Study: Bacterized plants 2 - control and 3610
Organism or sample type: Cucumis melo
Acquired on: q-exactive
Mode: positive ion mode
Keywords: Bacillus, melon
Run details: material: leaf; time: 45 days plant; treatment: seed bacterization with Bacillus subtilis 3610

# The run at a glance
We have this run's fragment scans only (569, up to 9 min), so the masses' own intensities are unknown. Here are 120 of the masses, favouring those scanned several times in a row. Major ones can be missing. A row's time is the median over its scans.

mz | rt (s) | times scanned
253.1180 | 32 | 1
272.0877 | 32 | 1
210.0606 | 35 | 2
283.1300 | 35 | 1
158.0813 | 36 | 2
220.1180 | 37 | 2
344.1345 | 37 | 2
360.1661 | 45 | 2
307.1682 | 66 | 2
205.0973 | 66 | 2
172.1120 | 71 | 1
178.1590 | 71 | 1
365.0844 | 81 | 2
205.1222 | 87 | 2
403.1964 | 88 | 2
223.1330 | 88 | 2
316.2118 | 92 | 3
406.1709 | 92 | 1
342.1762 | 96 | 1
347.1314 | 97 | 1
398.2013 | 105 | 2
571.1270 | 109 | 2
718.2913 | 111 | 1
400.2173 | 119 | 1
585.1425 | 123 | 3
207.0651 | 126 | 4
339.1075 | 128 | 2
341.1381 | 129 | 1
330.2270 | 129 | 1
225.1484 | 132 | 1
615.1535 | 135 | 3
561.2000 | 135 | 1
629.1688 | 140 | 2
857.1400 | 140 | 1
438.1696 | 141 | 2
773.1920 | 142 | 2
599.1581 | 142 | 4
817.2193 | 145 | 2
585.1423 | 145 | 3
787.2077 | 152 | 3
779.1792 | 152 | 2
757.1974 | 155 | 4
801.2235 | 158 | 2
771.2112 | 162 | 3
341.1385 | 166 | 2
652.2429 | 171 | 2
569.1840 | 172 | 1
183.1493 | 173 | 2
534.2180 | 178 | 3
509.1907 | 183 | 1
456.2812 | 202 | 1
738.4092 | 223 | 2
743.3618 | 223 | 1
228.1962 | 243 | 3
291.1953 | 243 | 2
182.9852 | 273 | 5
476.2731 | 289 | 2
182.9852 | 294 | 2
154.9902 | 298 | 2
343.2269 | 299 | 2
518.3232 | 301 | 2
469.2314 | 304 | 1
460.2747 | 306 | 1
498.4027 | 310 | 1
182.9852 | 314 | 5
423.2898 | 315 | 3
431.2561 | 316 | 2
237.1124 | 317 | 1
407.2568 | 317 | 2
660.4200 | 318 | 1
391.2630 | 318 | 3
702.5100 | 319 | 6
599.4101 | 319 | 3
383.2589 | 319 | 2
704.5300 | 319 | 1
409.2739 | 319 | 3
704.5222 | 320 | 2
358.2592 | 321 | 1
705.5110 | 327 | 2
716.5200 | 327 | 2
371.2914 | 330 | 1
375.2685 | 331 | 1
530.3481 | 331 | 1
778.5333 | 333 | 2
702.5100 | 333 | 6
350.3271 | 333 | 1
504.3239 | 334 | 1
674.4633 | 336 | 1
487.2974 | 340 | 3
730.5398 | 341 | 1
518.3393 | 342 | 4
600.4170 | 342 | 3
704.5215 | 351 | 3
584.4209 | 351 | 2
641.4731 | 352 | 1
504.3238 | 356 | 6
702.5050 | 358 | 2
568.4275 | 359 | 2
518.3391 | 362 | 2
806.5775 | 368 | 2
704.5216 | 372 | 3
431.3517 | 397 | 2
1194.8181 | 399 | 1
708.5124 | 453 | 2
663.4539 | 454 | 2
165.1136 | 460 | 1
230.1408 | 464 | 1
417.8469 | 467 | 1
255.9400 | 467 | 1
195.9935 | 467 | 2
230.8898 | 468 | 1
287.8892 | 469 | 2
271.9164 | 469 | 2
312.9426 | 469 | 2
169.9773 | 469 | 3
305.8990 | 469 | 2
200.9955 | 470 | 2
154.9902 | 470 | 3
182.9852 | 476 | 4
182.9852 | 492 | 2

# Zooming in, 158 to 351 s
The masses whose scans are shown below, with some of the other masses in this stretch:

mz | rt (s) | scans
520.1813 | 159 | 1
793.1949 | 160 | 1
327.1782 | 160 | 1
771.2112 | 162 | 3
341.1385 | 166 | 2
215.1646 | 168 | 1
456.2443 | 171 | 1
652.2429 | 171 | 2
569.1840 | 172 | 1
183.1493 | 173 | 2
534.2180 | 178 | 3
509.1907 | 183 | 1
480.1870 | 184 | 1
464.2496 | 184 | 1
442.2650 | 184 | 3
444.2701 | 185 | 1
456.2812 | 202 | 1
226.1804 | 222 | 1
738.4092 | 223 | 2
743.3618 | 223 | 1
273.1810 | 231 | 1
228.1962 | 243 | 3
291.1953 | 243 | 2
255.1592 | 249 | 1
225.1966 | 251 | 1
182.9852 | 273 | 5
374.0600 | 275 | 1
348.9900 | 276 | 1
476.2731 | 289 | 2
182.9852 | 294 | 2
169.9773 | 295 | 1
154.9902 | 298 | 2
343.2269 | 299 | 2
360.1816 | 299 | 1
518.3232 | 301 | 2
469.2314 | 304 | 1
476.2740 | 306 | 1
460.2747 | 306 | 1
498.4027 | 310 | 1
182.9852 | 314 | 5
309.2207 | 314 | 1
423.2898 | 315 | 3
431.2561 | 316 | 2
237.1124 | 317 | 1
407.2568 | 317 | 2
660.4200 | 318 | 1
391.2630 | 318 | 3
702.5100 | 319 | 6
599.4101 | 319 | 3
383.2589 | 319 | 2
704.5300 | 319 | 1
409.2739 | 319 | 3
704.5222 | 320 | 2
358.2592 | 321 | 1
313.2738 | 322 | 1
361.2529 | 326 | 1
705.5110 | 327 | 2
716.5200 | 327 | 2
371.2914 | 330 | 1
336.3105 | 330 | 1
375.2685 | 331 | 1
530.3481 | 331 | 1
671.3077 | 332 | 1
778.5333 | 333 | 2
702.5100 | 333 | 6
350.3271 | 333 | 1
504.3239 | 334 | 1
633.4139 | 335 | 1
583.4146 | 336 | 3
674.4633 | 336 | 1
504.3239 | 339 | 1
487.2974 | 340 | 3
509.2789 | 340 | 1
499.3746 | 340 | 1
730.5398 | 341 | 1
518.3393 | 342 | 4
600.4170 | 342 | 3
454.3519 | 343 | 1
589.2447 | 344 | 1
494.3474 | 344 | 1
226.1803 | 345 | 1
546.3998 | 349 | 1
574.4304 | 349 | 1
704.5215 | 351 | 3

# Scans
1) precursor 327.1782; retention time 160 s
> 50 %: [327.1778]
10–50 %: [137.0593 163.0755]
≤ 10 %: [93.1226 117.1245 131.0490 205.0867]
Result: Tentative formulas, best first: C15H28NaO6+, score 0.14. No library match.

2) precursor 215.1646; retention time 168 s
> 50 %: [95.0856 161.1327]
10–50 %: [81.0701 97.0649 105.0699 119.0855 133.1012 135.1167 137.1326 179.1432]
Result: Likely formula C12H22O3 ([M+H]+, ion C12H23O3+). Confidence 0.85.
Peaks:
m/z 179.1432 C12H19O+ (loss of 2 H2O)
m/z 161.1327 C12H17+ (loss of 3 H2O)
m/z 137.1326 C10H17+ (loss of C2H6O3)
m/z 135.1167 C10H15+
m/z 133.1012 C10H13+
m/z 119.0855 C9H11+
m/z 105.0699 C8H9+
m/z 97.0649 C6H9O+
m/z 95.0856 C7H11+
m/z 81.0701 C6H9+

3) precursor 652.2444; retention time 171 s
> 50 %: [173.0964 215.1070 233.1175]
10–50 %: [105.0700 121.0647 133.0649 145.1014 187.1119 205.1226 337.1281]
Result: Likely formula C27H38O17 ([M+NH4]+, ion C27H42NO17+). Confidence 0.80.
Peaks:
m/z 337.1281 C17H21O7+
m/z 233.1175 C14H17O3+
m/z 215.1070 C14H15O2+
m/z 205.1226 C13H17O2+
m/z 187.1119 C13H15O+
m/z 173.0964 C12H13O+
m/z 145.1014 C11H13+
m/z 133.0649 C9H9O+
m/z 121.0647 C8H9O+
m/z 105.0700 C8H9+

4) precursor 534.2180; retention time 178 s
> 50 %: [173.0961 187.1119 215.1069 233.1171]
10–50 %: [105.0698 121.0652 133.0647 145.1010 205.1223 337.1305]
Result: Likely formula C23H32O13 ([M+NH4]+, ion C23H36NO13+). Confidence 0.99.
Peaks:
m/z 337.1305 C20H19NO4+•
m/z 233.1171 C14H17O3+
m/z 215.1069 C14H15O2+
m/z 205.1223 C13H17O2+
m/z 187.1119 C13H15O+
m/z 173.0961 C12H13O+
m/z 145.1010 C11H13+
m/z 133.0647 C9H9O+
m/z 121.0652 C8H9O+
m/z 105.0698 C8H9+

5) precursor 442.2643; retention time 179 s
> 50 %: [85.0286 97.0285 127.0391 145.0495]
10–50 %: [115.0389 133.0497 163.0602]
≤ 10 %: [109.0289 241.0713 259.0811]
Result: Level 2: 2-octoxy-6-[[(2S,3R,4S,5R)-3,4,5-trihydroxyoxan-2-yl]oxymethyl]oxane-3,4,5-triol | C19H36O10 | [M+NH4]+ | CCCCCCCCOC1OC(COC2OCC(O)C(O)C2O)C(O)C(O)C1O Regioisomers cannot be ruled out by MS2.
Peaks:
m/z 241.0713 C11H13O6+
m/z 163.0602 C6H11O5+
m/z 145.0495 C6H9O4+
m/z 133.0497 C5H9O4+
m/z 127.0391 C6H7O3+
m/z 115.0389 C5H7O3+
m/z 109.0289 C6H5O2+
m/z 97.0285 C5H5O2+
m/z 85.0286 C4H5O2+

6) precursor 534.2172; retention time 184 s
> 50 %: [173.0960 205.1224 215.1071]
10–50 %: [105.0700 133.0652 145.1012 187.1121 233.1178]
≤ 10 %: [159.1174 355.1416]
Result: Likely formula C23H32O13 ([M+NH4]+, ion C23H36NO13+). Confidence 0.96.
Peaks:
m/z 233.1178 C14H17O3+
m/z 215.1071 C14H15O2+
m/z 205.1224 C13H17O2+
m/z 187.1121 C13H15O+
m/z 173.0960 C12H13O+
m/z 159.1174 C12H15+
m/z 145.1012 C11H13+
m/z 133.0652 C9H9O+
m/z 105.0700 C8H9+

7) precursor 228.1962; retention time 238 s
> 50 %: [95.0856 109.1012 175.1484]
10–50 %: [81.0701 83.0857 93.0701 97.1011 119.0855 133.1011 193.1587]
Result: Ion formula C13H26NO2+; adduct and structure open. Confidence 1.00. Likely class: Fatty Acyls.
Peaks:
m/z 193.1587 C13H21O+ (loss of H2O + NH3)
m/z 175.1484 C13H19+ (loss of 2 H2O + NH3)
m/z 133.1011 C10H13+
m/z 119.0855 C9H11+
m/z 109.1012 C8H13+
m/z 97.1011 C7H13+
m/z 95.0856 C7H11+
m/z 93.0701 C7H9+
m/z 83.0857 C6H11+
m/z 81.0701 C6H9+

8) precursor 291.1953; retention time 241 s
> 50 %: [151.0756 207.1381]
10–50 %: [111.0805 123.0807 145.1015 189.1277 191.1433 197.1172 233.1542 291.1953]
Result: Ion formula C18H27O3+; adduct and structure open. Confidence 0.99.
Peaks:
m/z 291.1953 C18H27O3+ precursor
m/z 233.1542 C15H21O2+ (loss of C3H6O)
m/z 207.1381 C13H19O2+ (loss of C5H8O)
m/z 197.1172 C11H17O3+ (loss of C7H10)
m/z 191.1433 C13H19O+
m/z 189.1277 C13H17O+
m/z 151.0756 C9H11O2+
m/z 145.1015 C11H13+
m/z 123.0807 C8H11O+
m/z 111.0805 C7H11O+

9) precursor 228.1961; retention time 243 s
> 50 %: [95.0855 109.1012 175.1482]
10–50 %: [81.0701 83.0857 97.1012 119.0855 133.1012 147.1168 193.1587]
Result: Ion formula C13H26NO2+; adduct and structure open. Confidence 1.00.
Peaks:
m/z 193.1587 C13H21O+ (loss of H2O + NH3)
m/z 175.1482 C13H19+ (loss of 2 H2O + NH3)
m/z 147.1168 C11H15+
m/z 133.1012 C10H13+
m/z 119.0855 C9H11+
m/z 109.1012 C8H13+
m/z 97.1012 C7H13+
m/z 95.0855 C7H11+
m/z 83.0857 C6H11+
m/z 81.0701 C6H9+

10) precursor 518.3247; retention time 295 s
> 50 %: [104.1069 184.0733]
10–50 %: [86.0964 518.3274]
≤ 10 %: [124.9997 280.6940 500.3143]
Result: [M+H]+ of LPC 18:3, C26H48NO7P (rule-based lipid annotation).
Peaks:
m/z 518.3274 C26H49NO7P+ precursor
m/z 500.3143 C26H47NO6P+ (loss of H2O)
m/z 184.0733 C5H15NO4P+
m/z 124.9997 C2H6O4P+
m/z 104.1069 C5H14NO+
m/z 86.0964 C5H12N+

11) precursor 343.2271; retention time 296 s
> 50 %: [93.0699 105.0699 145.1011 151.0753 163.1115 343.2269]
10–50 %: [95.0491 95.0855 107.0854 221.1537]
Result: Ion formula C22H31O3+; adduct and structure open. Confidence 1.00.
Peaks:
m/z 343.2269 C22H31O3+ precursor
m/z 221.1537 C14H21O2+
m/z 163.1115 C11H15O+
m/z 151.0753 C9H11O2+
m/z 145.1011 C11H13+
m/z 107.0854 C8H11+
m/z 105.0699 C8H9+
m/z 95.0855 C7H11+
m/z 95.0491 C6H7O+
m/z 93.0699 C7H9+

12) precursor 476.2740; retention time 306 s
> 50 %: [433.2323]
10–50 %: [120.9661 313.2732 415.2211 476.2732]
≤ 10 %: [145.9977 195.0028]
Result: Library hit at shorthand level: LPE 16:0 | C21H44NO7P | [M+Na]+.
Peaks:
m/z 476.2732 C21H44NNaO7P+ precursor
m/z 433.2323 C19H39NaO7P+ (loss of C2H5N)
m/z 415.2211 C19H37NaO6P+ (loss of C2H7NO)
m/z 313.2732 C19H37O3+
m/z 195.0028 C3H9NaO6P+
m/z 145.9977 C2H6NNaO3P+

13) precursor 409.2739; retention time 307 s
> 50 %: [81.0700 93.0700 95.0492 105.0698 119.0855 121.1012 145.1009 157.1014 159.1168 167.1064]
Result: Ion formula C27H37O3+; adduct and structure open. Confidence 0.97.
Peaks:
m/z 167.1064 C10H15O2+
m/z 159.1168 C12H15+
m/z 157.1014 C12H13+
m/z 145.1009 C11H13+
m/z 121.1012 C9H13+
m/z 119.0855 C9H11+
m/z 105.0698 C8H9+
m/z 95.0492 C6H7O+
m/z 93.0700 C7H9+
m/z 81.0700 C6H9+

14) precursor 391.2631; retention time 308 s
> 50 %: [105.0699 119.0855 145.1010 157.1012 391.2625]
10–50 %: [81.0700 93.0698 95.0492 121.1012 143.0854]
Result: Tentative composition C27H35O2+. Confidence 0.81.
Peaks:
m/z 391.2625 C27H35O2+ precursor
m/z 157.1012 C12H13+
m/z 145.1010 C11H13+
m/z 143.0854 C11H11+
m/z 121.1012 C9H13+
m/z 119.0855 C9H11+
m/z 105.0699 C8H9+
m/z 95.0492 C6H7O+
m/z 93.0698 C7H9+
m/z 81.0700 C6H9+

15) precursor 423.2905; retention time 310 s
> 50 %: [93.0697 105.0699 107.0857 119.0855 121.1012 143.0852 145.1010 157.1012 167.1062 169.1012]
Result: Likely formula C28H38O3 ([M+H]+, ion C28H39O3+). Confidence 0.74.
Peaks:
m/z 169.1012 C13H13+
m/z 167.1062 C10H15O2+
m/z 157.1012 C12H13+
m/z 145.1010 C11H13+
m/z 143.0852 C11H11+
m/z 121.1012 C9H13+
m/z 119.0855 C9H11+
m/z 107.0857 C8H11+
m/z 105.0699 C8H9+
m/z 93.0697 C7H9+

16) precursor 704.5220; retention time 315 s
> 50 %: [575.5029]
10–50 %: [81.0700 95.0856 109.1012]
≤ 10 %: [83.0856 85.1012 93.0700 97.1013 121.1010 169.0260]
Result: Ion formula C38H75NO8P+; adduct and structure open. Confidence 1.00. Likely class: Glycerophospholipids.
Peaks:
m/z 575.5029 C37H67O4+
m/z 169.0260 C4H10O5P+
m/z 109.1012 C8H13+
m/z 95.0856 C7H11+
m/z 85.1012 C6H13+
m/z 83.0856 C6H11+
m/z 81.0700 C6H9+

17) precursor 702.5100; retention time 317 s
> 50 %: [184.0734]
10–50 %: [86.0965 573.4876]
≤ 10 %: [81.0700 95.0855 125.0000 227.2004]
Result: Lipid: PC 30:2 (C38H72NO8P, [M+H]+). Sum composition; the individual chains are not resolved.
Peaks:
m/z 573.4876 C37H65O4+
m/z 184.0734 C5H15NO4P+
m/z 125.0000 C2H6O4P+
m/z 86.0965 C5H12N+

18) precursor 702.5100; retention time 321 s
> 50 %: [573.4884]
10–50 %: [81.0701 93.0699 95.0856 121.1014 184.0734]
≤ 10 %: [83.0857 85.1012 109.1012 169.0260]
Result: Ion formula C38H73NO8P+; adduct and structure open. Confidence 0.99.
Peaks:
m/z 573.4884 C37H65O4+
m/z 184.0734 C5H15NO4P+
m/z 169.0260 C4H10O5P+
m/z 121.1014 C9H13+
m/z 109.1012 C8H13+
m/z 95.0856 C7H11+
m/z 93.0699 C7H9+
m/z 85.1012 C6H13+
m/z 83.0857 C6H11+
m/z 81.0701 C6H9+

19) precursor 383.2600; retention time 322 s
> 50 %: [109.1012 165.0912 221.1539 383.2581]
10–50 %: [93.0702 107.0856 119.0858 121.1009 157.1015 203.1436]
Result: Likely formula C25H34O3 ([M+H]+, ion C25H35O3+). Confidence 0.72.
Peaks:
m/z 383.2581 C25H35O3+ precursor
m/z 221.1539 C14H21O2+
m/z 203.1436 C14H19O+
m/z 165.0912 C10H13O2+
m/z 157.1015 C12H13+
m/z 121.1009 C9H13+
m/z 119.0858 C9H11+
m/z 109.1012 C8H13+
m/z 107.0856 C8H11+
m/z 93.0702 C7H9+
Possible structures for C25H34O3 [M+H]+ (probability):
5,6-epoxy-3-hydroxy-5,6-dihydro-12'-apo-beta-caroten-12'-al, CC(C=O)=CC=CC=C(C)C=CC=C(C)C=CC12OC1(C)CC(O)CC2(C)C (25%)
CC(C=O)=CC=CC=C(C)C=CC=C(C)C=C=C1C(C)(C)CC(O)CC1(C)O (4%)
CC(C=CC=C(C)C=CC1=C(C)C(=O)C(O)CC1(C)C)=CC=CC=C(C)CO (in silico) (3%)
something else (68%)

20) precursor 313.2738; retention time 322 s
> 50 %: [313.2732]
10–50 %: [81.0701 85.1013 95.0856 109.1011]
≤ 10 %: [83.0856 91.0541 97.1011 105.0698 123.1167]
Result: Ion formula C19H37O3+; adduct and structure open. Confidence 1.00.
Peaks:
m/z 313.2732 C19H37O3+ precursor
m/z 123.1167 C9H15+
m/z 109.1011 C8H13+
m/z 105.0698 C8H9+
m/z 97.1011 C7H13+
m/z 95.0856 C7H11+
m/z 91.0541 C7H7+
m/z 85.1013 C6H13+
m/z 83.0856 C6H11+
m/z 81.0701 C6H9+

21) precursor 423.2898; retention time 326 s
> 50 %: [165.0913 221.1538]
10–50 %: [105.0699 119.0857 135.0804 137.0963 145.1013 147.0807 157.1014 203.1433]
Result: Ion formula C28H39O3+; adduct and structure open. Confidence 0.93.
Peaks:
m/z 221.1538 C14H21O2+
m/z 203.1433 C14H19O+
m/z 165.0913 C10H13O2+
m/z 157.1014 C12H13+
m/z 147.0807 C10H11O+
m/z 145.1013 C11H13+
m/z 137.0963 C9H13O+
m/z 135.0804 C9H11O+
m/z 119.0857 C9H11+
m/z 105.0699 C8H9+

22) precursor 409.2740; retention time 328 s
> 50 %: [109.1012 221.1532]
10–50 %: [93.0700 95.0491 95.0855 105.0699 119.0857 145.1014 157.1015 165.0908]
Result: Ion formula C27H37O3+; adduct and structure open. Confidence 0.99.
Peaks:
m/z 221.1532 C14H21O2+
m/z 165.0908 C10H13O2+
m/z 157.1015 C12H13+
m/z 145.1014 C11H13+
m/z 119.0857 C9H11+
m/z 109.1012 C8H13+
m/z 105.0699 C8H9+
m/z 95.0855 C7H11+
m/z 95.0491 C6H7O+
m/z 93.0700 C7H9+

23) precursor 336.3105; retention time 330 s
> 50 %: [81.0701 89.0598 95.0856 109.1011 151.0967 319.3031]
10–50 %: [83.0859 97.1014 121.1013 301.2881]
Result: Likely Triethylene Glycol Monododecyl Ether, CCCCCCCCCCCCOCCOCCOCCO or a close isomer (C18H38O4, [M+NH4]+). Confidence 0.76.
Peaks:
m/z 151.0967 C6H15O4+
m/z 121.1013 C9H13+
m/z 109.1011 C8H13+
m/z 97.1014 C7H13+
m/z 95.0856 C7H11+
m/z 83.0859 C6H11+
m/z 81.0701 C6H9+

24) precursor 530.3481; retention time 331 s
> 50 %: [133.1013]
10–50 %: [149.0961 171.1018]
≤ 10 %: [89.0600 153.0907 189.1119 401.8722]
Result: Likely formula C31H44O6 ([M+NH4]+, ion C31H48NO6+). Confidence 0.85.
Peaks:
m/z 189.1119 C9H17O4+
m/z 171.1018 C9H15O3+
m/z 153.0907 C9H13O2+
m/z 149.0961 C10H13O+
m/z 133.1013 C10H13+

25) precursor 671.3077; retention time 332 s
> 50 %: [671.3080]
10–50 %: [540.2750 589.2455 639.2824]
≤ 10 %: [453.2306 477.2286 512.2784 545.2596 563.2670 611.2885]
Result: Tentative composition C37H43N4O8+. Confidence 0.53.
Peaks:
m/z 671.3080 C37H43N4O8+ precursor
m/z 639.2824 C36H39N4O7+ (loss of CH4O)
m/z 589.2455 C35H33N4O5+
m/z 545.2596 C27H37N4O8+
m/z 540.2750 C34H38NO5+
m/z 512.2784 C33H38NO4+
m/z 453.2306 C30H31NO3+•

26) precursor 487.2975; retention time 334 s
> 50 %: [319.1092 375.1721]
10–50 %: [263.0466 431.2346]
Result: Tentatively CC(C)(C)c1cc2c(c(C(C)(C)C)c1)OP(=O)(O)Oc1c(cc(C(C)(C)C)cc1C(C)(C)C)C2 (C29H43O4P, [M+H]+). Confidence 0.54. Likely class: Organic phosphoric acids and derivatives.
Peaks:
m/z 431.2346 C25H36O4P+ (loss of C4H8)
m/z 375.1721 C21H28O4P+
m/z 319.1092 C17H20O4P+
m/z 263.0466 C13H12O4P+
Possible structures for C29H43O4P [M+H]+ (probability):
CC(C)(C)c1cc2c(c(C(C)(C)C)c1)OP(=O)(O)Oc1c(cc(C(C)(C)C)cc1C(C)(C)C)C2 (54%)
CC(C)(C)c1ccc2c(C(C)(C)C)c1Cc1c(C(C)(C)C)ccc(c1C(C)(C)C)OP(=O)(O)O2 (4%)
COP1(=O)Oc2c(cc(C(C)(C)C)cc2C(C)(C)C)-c2cc(C(C)(C)C)cc(C(C)(C)C)c2O1 (4%)
CC(C)(C)c1cc2c(c(C(C)(C)C)c1)Cc1c(cc(C(C)(C)C)cc1C(C)(C)C)OP(=O)(O)O2 (4%)
something else (34%)

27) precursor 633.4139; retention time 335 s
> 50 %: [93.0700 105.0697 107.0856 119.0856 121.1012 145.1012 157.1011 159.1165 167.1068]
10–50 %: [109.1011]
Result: Tentative composition C40H57O6+. Confidence 0.64.
Peaks:
m/z 167.1068 C10H15O2+
m/z 159.1165 C12H15+
m/z 157.1011 C12H13+
m/z 145.1012 C11H13+
m/z 121.1012 C9H13+
m/z 119.0856 C9H11+
m/z 109.1011 C8H13+
m/z 107.0856 C8H11+
m/z 105.0697 C8H9+
m/z 93.0700 C7H9+

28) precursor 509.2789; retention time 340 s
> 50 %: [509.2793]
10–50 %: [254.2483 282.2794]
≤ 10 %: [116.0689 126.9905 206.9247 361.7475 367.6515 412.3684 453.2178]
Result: Elutes with scan 26, and the two masses fit one molecule, C29H43O4P, as [M+H]+ there and [M+Na]+ here. So this ion is probably C29H43NaO4P+.

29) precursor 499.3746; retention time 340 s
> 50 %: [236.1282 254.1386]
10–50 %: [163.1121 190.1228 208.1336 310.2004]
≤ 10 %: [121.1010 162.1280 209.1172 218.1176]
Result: Tentative composition C27H51N2O6+. Confidence 0.61.
Peaks:
m/z 310.2004 C17H28NO4+
m/z 254.1386 C13H20NO4+
m/z 236.1282 C13H18NO3+
m/z 218.1176 C13H16NO2+
m/z 209.1172 C12H17O3+
m/z 208.1336 C12H18NO2+
m/z 190.1228 C12H16NO+
m/z 163.1121 C11H15O+
m/z 162.1280 C11H16N+
m/z 121.1010 C9H13+

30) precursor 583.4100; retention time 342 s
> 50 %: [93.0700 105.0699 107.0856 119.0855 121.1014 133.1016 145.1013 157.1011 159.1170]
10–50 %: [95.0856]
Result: Low-mass fragments fit 159.1170 C12H15+, 157.1011 C12H13+, 145.1013 C11H13+, 133.1016 C10H13+, 121.1014 C9H13+, 119.0855 C9H11+, 107.0856 C8H11+, 105.0699 C8H9+, 95.0856 C7H11+, 93.0700 C7H9+. No formula scored well. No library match.

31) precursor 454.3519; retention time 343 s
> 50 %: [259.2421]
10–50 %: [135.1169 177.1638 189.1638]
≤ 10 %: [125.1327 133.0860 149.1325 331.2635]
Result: Likely formula C26H44O5 ([M+NH4]+, ion C26H48NO5+). Confidence 0.96. Likely class: Prenol lipids.
Peaks:
m/z 259.2421 C19H31+
m/z 189.1638 C14H21+
m/z 177.1638 C13H21+
m/z 135.1169 C10H15+
m/z 125.1327 C9H17+
Possible structures for C26H44O5 [M+NH4]+ (probability):
CC(C)C1=CC2CCC3C(C)(C(=O)OCCOCCOCCO)CCCC3(C)C2CC1 (in silico) (12%)
something else (88%)

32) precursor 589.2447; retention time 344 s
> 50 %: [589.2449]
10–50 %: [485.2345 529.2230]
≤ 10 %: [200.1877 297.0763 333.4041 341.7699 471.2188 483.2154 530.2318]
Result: Tentative composition C35H33N4O5+. Confidence 0.54.
Peaks:
m/z 589.2449 C35H33N4O5+ precursor
m/z 529.2230 C33H29N4O3+ (loss of C2H4O2)
m/z 485.2345 C32H29N4O+
m/z 471.2188 C31H27N4O+
Possible structures for C35H32N4O5 [M+H]+ (probability):
C=CC1=C(C)c2cc3[nH]c(c(C=CC(=O)O)c3C)c3c4nc(cc5[nH]c(cc1n2)c(C)c5CC)C(C)=C4C(=O)C3C(=O)OC (27%)
something else (73%)

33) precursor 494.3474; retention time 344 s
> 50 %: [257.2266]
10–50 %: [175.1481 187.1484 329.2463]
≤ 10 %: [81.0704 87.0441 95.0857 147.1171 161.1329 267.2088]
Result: Precursor ion composition C28H48NO6+; no structure assigned.
Peaks:
m/z 329.2463 C22H33O2+
m/z 257.2266 C19H29+
m/z 187.1484 C14H19+
m/z 175.1481 C13H19+
m/z 161.1329 C12H17+
m/z 147.1171 C11H15+
m/z 87.0441 C4H7O2+
m/z 81.0704 C6H9+

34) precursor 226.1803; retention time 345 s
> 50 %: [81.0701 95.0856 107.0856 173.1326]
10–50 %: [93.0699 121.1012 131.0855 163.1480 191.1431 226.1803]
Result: Level 3: related to the [M+H-H2O]+ ion of Brassylic acid, O=C(O)CCCCCCCCCCCC(=O)O, with +HN -O (-0.9840 Da). That gives C13H24NO2+. Reads as O replaced by NH (such as acid to amide). Treat the relationship as a lead only.
Peaks:
m/z 226.1803 C13H24NO2+ precursor
m/z 191.1431 C13H19O+ (loss of H2O + NH3)
m/z 173.1326 C13H17+ (loss of 2 H2O + NH3)
m/z 163.1480 C12H19+ (loss of CH5NO2)
m/z 131.0855 C10H11+
m/z 121.1012 C9H13+
m/z 107.0856 C8H11+
m/z 95.0856 C7H11+
m/z 93.0699 C7H9+
m/z 81.0701 C6H9+

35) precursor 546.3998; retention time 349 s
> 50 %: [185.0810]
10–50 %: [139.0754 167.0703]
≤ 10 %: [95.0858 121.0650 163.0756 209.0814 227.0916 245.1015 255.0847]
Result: Tentative formulas, best first: C29H56NO8+, score 0.83. If C29H56NO8+: fragment formulas: 245.1015 C11H17O6+, 227.0916 C11H15O5+, 209.0814 C11H13O4+, 185.0810 C9H13O4+, 167.0703 C9H11O3+, 139.0754 C8H11O2+, 121.0650 C8H9O+, 95.0858 C7H11+. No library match.

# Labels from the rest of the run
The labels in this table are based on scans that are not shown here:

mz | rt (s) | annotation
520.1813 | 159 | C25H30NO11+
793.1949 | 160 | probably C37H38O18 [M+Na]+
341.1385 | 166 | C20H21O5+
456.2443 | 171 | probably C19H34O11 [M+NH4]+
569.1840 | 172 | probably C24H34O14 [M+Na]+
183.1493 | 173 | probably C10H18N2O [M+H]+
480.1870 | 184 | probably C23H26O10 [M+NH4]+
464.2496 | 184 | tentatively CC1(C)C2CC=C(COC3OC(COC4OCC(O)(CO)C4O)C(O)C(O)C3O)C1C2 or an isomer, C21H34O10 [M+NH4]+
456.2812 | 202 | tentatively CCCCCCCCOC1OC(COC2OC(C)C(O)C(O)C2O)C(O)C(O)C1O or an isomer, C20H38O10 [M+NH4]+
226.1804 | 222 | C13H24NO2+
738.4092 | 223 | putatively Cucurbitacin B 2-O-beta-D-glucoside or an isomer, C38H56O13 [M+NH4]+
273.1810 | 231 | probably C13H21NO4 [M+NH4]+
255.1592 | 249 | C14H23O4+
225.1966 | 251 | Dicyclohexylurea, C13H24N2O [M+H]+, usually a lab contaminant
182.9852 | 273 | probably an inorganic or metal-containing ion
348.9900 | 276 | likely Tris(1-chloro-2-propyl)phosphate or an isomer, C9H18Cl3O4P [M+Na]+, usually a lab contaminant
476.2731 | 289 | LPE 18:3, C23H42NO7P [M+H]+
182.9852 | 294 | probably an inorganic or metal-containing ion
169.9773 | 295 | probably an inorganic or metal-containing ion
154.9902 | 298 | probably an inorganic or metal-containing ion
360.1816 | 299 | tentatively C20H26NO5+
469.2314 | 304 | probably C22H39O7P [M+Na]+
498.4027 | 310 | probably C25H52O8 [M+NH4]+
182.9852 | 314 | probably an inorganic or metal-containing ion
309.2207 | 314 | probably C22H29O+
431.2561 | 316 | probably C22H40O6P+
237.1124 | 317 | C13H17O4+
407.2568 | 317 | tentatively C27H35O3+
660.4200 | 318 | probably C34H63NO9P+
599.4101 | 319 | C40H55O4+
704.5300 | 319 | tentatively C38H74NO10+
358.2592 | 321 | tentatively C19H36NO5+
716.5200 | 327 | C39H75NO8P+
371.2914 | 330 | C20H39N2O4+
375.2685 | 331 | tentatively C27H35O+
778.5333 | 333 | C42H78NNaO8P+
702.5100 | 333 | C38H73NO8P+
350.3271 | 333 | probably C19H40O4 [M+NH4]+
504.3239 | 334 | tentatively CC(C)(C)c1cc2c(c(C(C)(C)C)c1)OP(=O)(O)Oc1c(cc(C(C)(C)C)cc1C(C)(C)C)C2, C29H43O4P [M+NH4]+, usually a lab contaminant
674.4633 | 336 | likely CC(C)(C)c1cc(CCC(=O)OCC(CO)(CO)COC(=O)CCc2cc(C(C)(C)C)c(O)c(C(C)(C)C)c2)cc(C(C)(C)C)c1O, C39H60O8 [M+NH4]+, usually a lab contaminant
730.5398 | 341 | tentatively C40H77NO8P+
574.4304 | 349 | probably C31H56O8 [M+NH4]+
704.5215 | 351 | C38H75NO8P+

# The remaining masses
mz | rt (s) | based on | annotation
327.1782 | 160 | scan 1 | unlabelled
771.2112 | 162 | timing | probably [M+H]+ of the molecule that gives 793.1949 (C37H38O18)
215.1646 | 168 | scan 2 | probably C12H22O3 [M+H]+
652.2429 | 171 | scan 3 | probably C27H38O17 [M+NH4]+
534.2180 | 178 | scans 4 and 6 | probably C23H32O13 [M+NH4]+
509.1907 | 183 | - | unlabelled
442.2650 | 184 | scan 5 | putatively 2-octoxy-6-[[(2S,3R,4S,5R)-3,4,5-trihydroxyoxan-2-yl]oxymethyl]oxane-3,4,5-triol or an isomer, C19H36O10 [M+NH4]+
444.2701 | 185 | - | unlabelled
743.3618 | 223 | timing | probably [M+Na]+ of the molecule that gives 738.4092 (putatively Cucurbitacin B 2-O-beta-D-glucoside or an isomer)
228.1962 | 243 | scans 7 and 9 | C13H26NO2+
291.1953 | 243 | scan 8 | C18H27O3+
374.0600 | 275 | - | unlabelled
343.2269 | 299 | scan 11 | C22H31O3+
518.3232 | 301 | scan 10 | LPC 18:3, C26H48NO7P [M+H]+
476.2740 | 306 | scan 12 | putatively LPE 16:0, C21H44NO7P [M+Na]+
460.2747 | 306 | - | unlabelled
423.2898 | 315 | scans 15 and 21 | probably C28H38O3 [M+H]+
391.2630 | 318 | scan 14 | tentatively C27H35O2+
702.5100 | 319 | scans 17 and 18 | PC 30:2, C38H72NO8P [M+H]+
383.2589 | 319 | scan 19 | probably C25H34O3 [M+H]+
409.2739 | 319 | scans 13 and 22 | C27H37O3+
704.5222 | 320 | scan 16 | C38H75NO8P+
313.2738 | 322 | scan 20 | C19H37O3+
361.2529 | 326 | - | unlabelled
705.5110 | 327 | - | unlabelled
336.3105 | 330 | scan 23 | likely Triethylene Glycol Monododecyl Ether or an isomer, C18H38O4 [M+NH4]+, usually a lab contaminant
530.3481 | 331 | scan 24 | probably C31H44O6 [M+NH4]+
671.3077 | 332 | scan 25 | tentatively C37H43N4O8+
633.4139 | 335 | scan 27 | tentatively C40H57O6+
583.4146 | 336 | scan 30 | unlabelled
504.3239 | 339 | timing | probably [M+NH4]+ of the molecule that gives 487.2974 (C29H43O4P), usually a lab contaminant
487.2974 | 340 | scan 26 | tentatively CC(C)(C)c1cc2c(c(C(C)(C)C)c1)OP(=O)(O)Oc1c(cc(C(C)(C)C)cc1C(C)(C)C)C2, C29H43O4P [M+H]+, usually a lab contaminant
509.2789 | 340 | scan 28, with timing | probably [M+Na]+ of the molecule that gives 487.2974 (C29H43O4P), usually a lab contaminant
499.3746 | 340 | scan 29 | tentatively C27H51N2O6+
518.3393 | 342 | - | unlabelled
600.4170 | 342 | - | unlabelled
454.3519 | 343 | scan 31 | probably C26H44O5 [M+NH4]+
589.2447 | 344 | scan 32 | tentatively C35H33N4O5+
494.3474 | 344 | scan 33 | C28H48NO6+
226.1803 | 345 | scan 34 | C13H24NO2+
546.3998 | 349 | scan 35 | unlabelled

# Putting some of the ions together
- At 160 s, 2 masses probably come from one molecule, C37H38O18: 793.1949 [M+Na]+ and 771.2112 [M+H]+.
- At 223 s, 2 masses probably come from one molecule, putatively Cucurbitacin B 2-O-beta-D-glucoside or an isomer (C38H56O13): 738.4092 [M+NH4]+ and 743.3618 [M+Na]+.
- At 340 s, 3 masses probably come from one molecule, tentatively CC(C)(C)c1cc2c(c(C(C)(C)C)c1)OP(=O)(O)Oc1c(cc(C(C)(C)C)cc1C(C)(C)C)C2 (C29H43O4P), usually a lab contaminant: 487.2974 [M+H]+, 509.2789 [M+Na]+ and 504.3239 [M+NH4]+.